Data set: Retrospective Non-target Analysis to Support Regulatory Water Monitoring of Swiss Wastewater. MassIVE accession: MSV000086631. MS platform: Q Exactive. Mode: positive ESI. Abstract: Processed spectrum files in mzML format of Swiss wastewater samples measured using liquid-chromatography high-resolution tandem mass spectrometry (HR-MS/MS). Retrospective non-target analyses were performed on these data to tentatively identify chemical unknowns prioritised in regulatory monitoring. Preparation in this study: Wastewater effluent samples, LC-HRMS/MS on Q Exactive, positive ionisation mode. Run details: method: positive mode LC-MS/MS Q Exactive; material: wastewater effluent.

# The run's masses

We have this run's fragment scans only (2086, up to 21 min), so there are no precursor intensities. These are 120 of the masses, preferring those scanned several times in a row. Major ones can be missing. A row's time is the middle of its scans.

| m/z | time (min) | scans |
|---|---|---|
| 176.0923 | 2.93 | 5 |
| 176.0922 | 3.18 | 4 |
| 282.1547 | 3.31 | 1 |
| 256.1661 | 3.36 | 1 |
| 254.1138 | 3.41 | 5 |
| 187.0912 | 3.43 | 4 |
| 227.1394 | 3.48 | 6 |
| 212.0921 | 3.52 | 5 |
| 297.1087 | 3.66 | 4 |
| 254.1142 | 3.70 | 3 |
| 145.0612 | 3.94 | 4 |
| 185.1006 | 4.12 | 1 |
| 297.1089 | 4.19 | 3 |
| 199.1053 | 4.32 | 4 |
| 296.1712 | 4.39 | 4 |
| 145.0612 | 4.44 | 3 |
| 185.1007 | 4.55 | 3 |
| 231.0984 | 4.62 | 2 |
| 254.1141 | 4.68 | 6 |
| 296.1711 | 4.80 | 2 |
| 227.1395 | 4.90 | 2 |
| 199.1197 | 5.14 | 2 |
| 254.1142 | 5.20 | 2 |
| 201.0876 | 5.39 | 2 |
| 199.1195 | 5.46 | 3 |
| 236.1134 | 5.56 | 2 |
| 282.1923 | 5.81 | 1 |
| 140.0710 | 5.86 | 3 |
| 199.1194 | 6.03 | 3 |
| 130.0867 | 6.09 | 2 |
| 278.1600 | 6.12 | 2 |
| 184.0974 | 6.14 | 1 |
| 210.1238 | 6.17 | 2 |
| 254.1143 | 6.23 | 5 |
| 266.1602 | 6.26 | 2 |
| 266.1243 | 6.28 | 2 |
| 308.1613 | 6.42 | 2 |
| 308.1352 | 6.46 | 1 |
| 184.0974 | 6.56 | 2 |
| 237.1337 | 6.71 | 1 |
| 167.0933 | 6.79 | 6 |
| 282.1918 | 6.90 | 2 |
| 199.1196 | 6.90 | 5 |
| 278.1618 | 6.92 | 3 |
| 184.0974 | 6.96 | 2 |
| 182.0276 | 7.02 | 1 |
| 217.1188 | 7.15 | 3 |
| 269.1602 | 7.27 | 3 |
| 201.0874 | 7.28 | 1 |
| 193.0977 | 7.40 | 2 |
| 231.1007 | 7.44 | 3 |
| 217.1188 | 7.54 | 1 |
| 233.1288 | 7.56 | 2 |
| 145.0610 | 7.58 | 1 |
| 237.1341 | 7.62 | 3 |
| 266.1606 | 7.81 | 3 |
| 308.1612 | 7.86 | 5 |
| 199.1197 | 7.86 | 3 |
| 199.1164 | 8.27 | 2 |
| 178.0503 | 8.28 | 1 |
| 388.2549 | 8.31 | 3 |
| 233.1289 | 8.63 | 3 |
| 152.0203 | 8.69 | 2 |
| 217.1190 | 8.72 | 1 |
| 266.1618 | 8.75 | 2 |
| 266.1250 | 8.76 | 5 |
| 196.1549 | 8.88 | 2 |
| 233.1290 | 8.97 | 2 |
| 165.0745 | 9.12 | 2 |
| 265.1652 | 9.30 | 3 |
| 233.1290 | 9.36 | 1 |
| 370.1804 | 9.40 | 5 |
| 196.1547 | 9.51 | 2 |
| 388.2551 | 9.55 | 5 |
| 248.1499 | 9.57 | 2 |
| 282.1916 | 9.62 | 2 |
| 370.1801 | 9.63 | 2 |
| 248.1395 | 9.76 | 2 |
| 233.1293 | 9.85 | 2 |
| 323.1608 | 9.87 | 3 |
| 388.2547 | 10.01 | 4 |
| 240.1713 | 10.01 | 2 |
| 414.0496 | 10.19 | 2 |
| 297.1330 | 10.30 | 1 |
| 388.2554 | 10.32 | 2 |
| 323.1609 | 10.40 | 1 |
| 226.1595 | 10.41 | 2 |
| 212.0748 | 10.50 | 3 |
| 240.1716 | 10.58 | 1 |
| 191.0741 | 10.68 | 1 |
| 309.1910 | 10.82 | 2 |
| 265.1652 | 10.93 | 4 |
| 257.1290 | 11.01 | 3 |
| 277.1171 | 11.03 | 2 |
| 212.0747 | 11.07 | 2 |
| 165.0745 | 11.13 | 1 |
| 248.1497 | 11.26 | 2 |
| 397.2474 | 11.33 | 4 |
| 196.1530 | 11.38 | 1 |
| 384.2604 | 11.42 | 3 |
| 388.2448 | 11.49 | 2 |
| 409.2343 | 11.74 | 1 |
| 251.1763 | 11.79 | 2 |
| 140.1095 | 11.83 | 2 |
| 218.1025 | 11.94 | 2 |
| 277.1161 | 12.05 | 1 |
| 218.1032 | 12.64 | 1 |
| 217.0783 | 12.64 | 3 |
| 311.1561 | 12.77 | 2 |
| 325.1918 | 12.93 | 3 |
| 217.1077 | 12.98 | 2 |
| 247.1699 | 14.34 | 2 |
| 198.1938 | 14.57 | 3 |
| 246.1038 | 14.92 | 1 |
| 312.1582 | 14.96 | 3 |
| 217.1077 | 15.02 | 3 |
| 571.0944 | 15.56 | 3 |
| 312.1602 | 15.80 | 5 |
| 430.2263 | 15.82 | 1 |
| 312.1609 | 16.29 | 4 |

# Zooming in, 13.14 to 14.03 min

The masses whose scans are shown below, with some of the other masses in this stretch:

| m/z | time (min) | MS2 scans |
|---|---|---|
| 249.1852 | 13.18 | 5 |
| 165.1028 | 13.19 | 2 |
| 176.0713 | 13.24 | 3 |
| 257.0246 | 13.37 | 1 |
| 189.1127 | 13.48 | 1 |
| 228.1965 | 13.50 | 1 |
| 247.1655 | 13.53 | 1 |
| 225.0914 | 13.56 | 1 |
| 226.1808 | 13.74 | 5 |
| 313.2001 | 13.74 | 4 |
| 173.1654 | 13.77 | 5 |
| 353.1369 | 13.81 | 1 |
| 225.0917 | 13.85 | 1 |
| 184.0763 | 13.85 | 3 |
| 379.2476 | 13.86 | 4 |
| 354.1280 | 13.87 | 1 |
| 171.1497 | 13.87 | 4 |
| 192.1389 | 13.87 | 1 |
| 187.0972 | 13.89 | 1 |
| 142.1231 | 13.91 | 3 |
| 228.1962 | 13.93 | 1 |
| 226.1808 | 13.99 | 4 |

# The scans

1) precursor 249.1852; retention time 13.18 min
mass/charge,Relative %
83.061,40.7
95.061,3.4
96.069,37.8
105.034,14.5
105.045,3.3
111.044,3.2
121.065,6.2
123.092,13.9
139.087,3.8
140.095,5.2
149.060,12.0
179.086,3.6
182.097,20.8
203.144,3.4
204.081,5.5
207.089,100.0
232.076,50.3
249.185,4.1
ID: Low-mass fragments fit 121.065 C8H9O+. No confident formula. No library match.

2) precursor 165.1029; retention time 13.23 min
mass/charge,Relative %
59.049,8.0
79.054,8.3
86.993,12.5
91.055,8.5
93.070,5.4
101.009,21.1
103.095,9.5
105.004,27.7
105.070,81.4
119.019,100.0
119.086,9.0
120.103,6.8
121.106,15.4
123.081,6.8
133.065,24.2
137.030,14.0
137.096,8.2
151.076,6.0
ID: Best ion formula, uncertain: C9H13N2O+. The call may need more than this one scan.

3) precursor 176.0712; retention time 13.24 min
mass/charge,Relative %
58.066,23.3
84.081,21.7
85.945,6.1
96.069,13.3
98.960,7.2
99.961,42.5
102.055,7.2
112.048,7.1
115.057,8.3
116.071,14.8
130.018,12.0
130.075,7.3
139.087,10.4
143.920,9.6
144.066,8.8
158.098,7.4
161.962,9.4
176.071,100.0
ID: Best ion formula, uncertain: C10H10NO2+. The call may need more than this one scan.

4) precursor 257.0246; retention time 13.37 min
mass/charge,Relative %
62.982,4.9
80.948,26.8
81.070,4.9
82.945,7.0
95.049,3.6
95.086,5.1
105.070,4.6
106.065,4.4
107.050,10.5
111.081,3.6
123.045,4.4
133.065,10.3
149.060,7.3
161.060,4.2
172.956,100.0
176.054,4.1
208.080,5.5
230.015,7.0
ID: Low-mass fragments fit 107.050 C7H7O+. Ranked ion formulas (unconfirmed): C11H11Cl2N2O+, score 0.22; C10H11ClN2O2P+, score 0.10. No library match.

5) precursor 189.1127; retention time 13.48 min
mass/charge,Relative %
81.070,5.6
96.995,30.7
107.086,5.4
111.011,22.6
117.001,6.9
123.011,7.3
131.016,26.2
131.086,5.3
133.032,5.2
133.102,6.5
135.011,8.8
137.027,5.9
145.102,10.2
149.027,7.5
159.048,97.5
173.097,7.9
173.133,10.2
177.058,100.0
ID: Best ion formula, uncertain: C9H17O4+. The call may need more than this one scan. Much of the strong signal is not assigned to this ion.

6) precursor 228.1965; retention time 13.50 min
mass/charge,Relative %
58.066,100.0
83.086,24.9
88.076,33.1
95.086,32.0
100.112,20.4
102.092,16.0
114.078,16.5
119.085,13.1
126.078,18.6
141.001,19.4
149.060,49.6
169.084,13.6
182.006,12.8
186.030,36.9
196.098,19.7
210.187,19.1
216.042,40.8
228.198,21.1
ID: Best ion formula, uncertain: C13H26NO2+.

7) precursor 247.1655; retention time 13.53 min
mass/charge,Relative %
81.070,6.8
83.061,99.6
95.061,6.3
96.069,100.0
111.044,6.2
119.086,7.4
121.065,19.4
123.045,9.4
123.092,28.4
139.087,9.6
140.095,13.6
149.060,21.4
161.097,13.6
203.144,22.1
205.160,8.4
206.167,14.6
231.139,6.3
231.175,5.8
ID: Low-mass fragments fit 111.044 C6H7O2+, 83.061 C4H7N2+, 81.070 C6H9+. Ranked ion formulas (unconfirmed): C11H23N2O4+, score 0.08. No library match.

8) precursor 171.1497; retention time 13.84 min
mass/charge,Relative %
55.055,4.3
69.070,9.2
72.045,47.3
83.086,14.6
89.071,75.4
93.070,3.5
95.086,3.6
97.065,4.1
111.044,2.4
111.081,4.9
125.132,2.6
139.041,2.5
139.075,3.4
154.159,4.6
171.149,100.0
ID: Tentatively 3-Cyclohexyl-1,1-dimethylurea, CN(C)C(=O)NC1CCCCC1 (C9H18N2O, [M+H]+).
Chance of each structure for C9H18N2O [M+H]+: 3-Cyclohexyl-1,1-dimethylurea, CN(C)C(=O)NC1CCCCC1 (60%); something else (40%)
Peak assignments: 171.149 precursor; 111.081 C7H11O+; 97.065 C6H9O+; 95.086 C7H11+; 93.070 C7H9+; 89.071 C3H9N2O+; 83.086 C6H11+; 72.045 C3H6NO+; 69.070 C5H9+; 55.055 C4H7+

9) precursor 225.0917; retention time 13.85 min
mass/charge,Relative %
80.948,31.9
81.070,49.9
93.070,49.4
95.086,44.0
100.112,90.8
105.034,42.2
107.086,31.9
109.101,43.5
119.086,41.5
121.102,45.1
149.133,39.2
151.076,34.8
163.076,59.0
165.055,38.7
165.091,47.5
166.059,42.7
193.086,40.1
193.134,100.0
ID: Best ion formula, uncertain: C15H13O2+. The call may need more than this one scan.

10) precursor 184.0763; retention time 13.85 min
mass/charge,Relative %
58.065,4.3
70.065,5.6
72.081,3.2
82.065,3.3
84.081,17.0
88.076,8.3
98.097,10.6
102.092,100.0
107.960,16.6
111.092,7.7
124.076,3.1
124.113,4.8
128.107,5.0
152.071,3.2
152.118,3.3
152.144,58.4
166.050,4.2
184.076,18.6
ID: Low-mass fragments fit 111.092 C6H11N2+, 88.076 C4H10NO+. No confident formula. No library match.

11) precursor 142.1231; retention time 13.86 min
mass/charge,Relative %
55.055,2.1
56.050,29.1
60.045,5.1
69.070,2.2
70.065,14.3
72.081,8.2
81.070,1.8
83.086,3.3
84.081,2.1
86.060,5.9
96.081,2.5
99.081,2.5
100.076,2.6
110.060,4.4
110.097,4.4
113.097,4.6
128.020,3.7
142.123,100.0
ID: The ion is C8H16NO+.
Peak assignments: 142.123 precursor; 113.097 C7H13O+; 110.097 C7H12N+; 100.076 C5H10NO+; 99.081 C6H11O+; 96.081 C6H10N+; 86.060 C4H8NO+; 84.081 C5H10N+; 83.086 C6H11+; 81.070 C6H9+; 72.081 C4H10N+; 70.065 C4H8N+; 69.070 C5H9+; 60.045 C2H6NO+; 56.050 C3H6N+; 55.055 C4H7+

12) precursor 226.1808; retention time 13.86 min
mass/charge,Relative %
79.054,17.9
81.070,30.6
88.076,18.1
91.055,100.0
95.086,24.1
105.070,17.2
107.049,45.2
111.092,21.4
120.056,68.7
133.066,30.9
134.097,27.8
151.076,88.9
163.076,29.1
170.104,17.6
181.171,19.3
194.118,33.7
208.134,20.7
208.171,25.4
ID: Likely formula C13H23NO2 ([M+H]+, ion C13H24NO2+).

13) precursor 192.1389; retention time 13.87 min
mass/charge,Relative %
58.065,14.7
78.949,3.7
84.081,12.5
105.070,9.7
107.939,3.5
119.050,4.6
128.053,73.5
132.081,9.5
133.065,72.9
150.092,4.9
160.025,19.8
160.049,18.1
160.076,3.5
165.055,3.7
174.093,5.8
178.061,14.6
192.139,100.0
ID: The ion is C12H18NO+.

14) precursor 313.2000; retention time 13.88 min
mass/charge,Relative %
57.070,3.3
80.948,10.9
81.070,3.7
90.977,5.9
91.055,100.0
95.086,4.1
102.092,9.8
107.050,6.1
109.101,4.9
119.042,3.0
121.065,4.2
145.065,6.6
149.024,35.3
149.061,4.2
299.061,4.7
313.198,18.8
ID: Low-mass fragments fit 107.050 C7H7O+, 102.092 C5H12NO+, 91.055 C7H7+. Often a marker: 91.055 (benzyl or tropylium); isomers are possible. No confident formula. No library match.

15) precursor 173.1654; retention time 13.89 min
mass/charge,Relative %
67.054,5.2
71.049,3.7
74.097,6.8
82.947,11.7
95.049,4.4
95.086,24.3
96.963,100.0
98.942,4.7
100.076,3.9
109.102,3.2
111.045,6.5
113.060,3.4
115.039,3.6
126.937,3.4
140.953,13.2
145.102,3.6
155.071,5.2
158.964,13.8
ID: Likely formula C9H20N2O ([M+H]+, ion C9H21N2O+). Much of the strong signal is not assigned to this ion.

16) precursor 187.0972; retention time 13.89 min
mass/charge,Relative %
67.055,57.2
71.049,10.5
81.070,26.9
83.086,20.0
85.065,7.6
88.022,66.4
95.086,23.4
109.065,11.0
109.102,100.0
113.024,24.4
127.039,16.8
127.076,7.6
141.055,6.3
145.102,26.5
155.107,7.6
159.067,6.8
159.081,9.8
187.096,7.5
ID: Likely formula C9H14O4 ([M+H]+, ion C9H15O4+).
Peak assignments: 187.096 precursor; 141.055 C7H9O3+; 127.076 C7H11O2+; 127.039 C6H7O3+; 113.024 C5H5O3+; 109.102 C8H13+; 109.065 C7H9O+; 95.086 C7H11+; 85.065 C5H9O+; 83.086 C6H11+; 81.070 C6H9+; 71.049 C4H7O+; 67.055 C5H7+

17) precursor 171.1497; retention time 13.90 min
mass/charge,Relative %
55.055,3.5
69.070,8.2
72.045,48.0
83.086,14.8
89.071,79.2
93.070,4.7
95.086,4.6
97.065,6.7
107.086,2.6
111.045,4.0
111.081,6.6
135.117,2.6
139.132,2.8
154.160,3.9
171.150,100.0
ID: Tentatively 3-Cyclohexyl-1,1-dimethylurea, CN(C)C(=O)NC1CCCCC1 (C9H18N2O, [M+H]+).
Chance of each structure for C9H18N2O [M+H]+: 3-Cyclohexyl-1,1-dimethylurea, CN(C)C(=O)NC1CCCCC1 (63%); something else (37%)
Peak assignments: 171.150 precursor; 111.081 C7H11O+; 97.065 C6H9O+; 95.086 C7H11+; 93.070 C7H9+; 89.071 C3H9N2O+; 83.086 C6H11+; 72.045 C3H6NO+; 69.070 C5H9+; 55.055 C4H7+

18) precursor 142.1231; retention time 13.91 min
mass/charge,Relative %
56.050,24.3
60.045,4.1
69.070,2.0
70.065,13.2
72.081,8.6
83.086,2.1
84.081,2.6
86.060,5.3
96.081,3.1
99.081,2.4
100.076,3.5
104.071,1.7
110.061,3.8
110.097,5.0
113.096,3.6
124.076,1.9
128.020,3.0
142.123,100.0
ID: The ion is C8H16NO+.
Peak assignments: 142.123 precursor; 113.096 C7H13O+; 110.097 C7H12N+; 100.076 C5H10NO+; 99.081 C6H11O+; 96.081 C6H10N+; 86.060 C4H8NO+; 84.081 C5H10N+; 83.086 C6H11+; 72.081 C4H10N+; 70.065 C4H8N+; 69.070 C5H9+; 60.045 C2H6NO+; 56.050 C3H6N+

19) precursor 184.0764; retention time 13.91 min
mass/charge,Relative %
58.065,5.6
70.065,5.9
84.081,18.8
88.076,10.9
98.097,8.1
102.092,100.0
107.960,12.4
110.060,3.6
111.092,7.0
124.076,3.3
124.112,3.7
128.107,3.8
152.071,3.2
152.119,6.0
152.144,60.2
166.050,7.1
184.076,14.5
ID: Low-mass fragments fit 111.092 C6H11N2+, 88.076 C4H10NO+, 58.065 C3H8N+. No confident formula. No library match.

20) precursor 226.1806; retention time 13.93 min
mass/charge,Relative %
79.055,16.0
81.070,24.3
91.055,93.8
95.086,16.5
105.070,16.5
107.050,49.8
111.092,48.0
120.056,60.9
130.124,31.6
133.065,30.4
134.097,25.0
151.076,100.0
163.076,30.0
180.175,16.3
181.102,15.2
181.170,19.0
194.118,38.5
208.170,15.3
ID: Likely formula C13H23NO2 ([M+H]+, ion C13H24NO2+).

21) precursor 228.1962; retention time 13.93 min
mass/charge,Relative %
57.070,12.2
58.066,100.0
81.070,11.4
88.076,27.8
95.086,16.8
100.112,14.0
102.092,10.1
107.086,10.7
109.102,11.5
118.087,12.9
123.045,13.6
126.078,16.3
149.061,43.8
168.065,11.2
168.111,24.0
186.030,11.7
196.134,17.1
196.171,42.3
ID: The ion is C13H26NO2+.
Peak assignments: 196.171 C12H22NO+; 118.087 C5H12NO2+; 109.102 C8H13+; 107.086 C8H11+; 102.092 C5H12NO+; 100.112 C6H14N+; 95.086 C7H11+; 88.076 C4H10NO+; 81.070 C6H9+; 58.066 C3H8N+; 57.070 C4H9+

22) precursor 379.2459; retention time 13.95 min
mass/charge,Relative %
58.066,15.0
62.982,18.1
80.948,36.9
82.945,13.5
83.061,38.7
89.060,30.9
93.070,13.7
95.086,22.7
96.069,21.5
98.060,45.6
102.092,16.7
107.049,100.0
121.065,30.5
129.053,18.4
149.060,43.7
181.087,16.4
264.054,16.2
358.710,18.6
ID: Low-mass fragments fit 121.065 C8H9O+, 107.049 C7H7O+, 102.092 C5H12NO+, 98.060 C5H8NO+, 95.086 C7H11+, 93.070 C7H9+, 89.060 C4H9O2+, 83.061 C4H7N2+, 58.066 C3H8N+. Often a marker: 89.060 (polyethylene glycol unit); isomers are possible. No confident formula. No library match.

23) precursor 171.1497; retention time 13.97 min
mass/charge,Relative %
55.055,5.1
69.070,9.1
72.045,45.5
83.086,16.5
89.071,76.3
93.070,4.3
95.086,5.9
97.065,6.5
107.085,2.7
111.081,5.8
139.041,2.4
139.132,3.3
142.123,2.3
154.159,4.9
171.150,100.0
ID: Tentatively 3-Cyclohexyl-1,1-dimethylurea, CN(C)C(=O)NC1CCCCC1 (C9H18N2O, [M+H]+).
Chance of each structure for C9H18N2O [M+H]+: 3-Cyclohexyl-1,1-dimethylurea, CN(C)C(=O)NC1CCCCC1 (60%); something else (40%)
Peak assignments: 171.150 precursor; 111.081 C7H11O+; 97.065 C6H9O+; 95.086 C7H11+; 93.070 C7H9+; 89.071 C3H9N2O+; 83.086 C6H11+; 72.045 C3H6NO+; 69.070 C5H9+; 55.055 C4H7+

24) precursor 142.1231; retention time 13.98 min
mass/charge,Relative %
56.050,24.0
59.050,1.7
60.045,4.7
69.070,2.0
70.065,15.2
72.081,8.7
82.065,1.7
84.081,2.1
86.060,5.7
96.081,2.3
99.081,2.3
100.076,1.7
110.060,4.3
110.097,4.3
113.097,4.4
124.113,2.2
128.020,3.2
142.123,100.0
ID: The ion is C8H16NO+.
Peak assignments: 142.123 precursor; 124.113 C8H14N+; 113.097 C7H13O+; 110.097 C7H12N+; 100.076 C5H10NO+; 99.081 C6H11O+; 96.081 C6H10N+; 86.060 C4H8NO+; 84.081 C5H10N+; 82.065 C5H8N+; 72.081 C4H10N+; 70.065 C4H8N+; 69.070 C5H9+; 60.045 C2H6NO+; 59.050 C3H7O+; 56.050 C3H6N+

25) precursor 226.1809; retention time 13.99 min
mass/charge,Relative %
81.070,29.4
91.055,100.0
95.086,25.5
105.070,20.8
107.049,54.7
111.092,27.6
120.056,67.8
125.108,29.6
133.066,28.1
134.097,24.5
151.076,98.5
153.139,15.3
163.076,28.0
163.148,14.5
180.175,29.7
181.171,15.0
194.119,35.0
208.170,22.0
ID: The ion is C13H24NO2+. A better scan would help confirm this.

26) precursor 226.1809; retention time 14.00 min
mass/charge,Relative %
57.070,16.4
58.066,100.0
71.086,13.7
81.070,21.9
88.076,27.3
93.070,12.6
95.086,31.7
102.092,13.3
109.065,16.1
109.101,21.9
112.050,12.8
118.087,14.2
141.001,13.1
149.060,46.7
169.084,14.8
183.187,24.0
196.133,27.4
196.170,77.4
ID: The ion is C13H24NO2+.
Peak assignments: 196.170 C12H22NO+; 196.133 C11H18NO2+; 109.101 C8H13+; 109.065 C7H9O+; 95.086 C7H11+; 93.070 C7H9+; 81.070 C6H9+; 71.086 C5H11+; 57.070 C4H9+

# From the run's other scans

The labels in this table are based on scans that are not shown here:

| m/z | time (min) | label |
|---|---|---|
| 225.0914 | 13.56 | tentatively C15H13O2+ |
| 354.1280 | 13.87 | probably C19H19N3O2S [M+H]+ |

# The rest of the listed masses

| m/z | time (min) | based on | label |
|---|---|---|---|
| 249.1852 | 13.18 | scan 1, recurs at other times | unassigned (perhaps background, or a peak's tail) |
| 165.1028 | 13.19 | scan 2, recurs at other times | tentatively C9H13N2O+ (perhaps background, or a peak's tail) |
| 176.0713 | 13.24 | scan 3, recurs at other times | tentatively C10H10NO2+ (perhaps background, or a peak's tail) |
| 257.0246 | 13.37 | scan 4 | unassigned |
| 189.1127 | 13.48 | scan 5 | tentatively C9H17O4+ (the spectrum may be mixed) |
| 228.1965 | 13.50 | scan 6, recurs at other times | tentatively C13H26NO2+ (perhaps background, or a peak's tail) |
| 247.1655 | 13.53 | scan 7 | unassigned |
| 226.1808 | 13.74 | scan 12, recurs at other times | probably C13H23NO2 [M+H]+ (perhaps background, or a peak's tail) |
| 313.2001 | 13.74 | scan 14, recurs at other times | unassigned (perhaps background, or a peak's tail) |
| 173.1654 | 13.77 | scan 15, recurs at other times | probably C9H20N2O [M+H]+ (the spectrum may be mixed) (perhaps background, or a peak's tail) |
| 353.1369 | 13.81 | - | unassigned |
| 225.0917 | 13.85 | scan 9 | tentatively C15H13O2+ |
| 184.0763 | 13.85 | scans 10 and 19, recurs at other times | unassigned (perhaps background, or a peak's tail) |
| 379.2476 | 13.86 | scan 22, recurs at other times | unassigned (perhaps background, or a peak's tail) |
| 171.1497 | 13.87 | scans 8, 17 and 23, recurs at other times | tentatively 3-Cyclohexyl-1,1-dimethylurea, C9H18N2O [M+H]+ (perhaps background, or a peak's tail) |
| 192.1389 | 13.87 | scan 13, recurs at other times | probably C12H18NO+ (perhaps background, or a peak's tail) |
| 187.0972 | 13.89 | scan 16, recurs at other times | probably C9H14O4 [M+H]+ (perhaps background, or a peak's tail) |
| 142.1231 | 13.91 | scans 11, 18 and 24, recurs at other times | C8H16NO+ (perhaps background, or a peak's tail) |
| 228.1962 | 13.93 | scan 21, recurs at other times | C13H26NO2+ (perhaps background, or a peak's tail) |
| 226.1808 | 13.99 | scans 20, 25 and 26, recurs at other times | probably C13H23NO2 [M+H]+ (perhaps background, or a peak's tail) |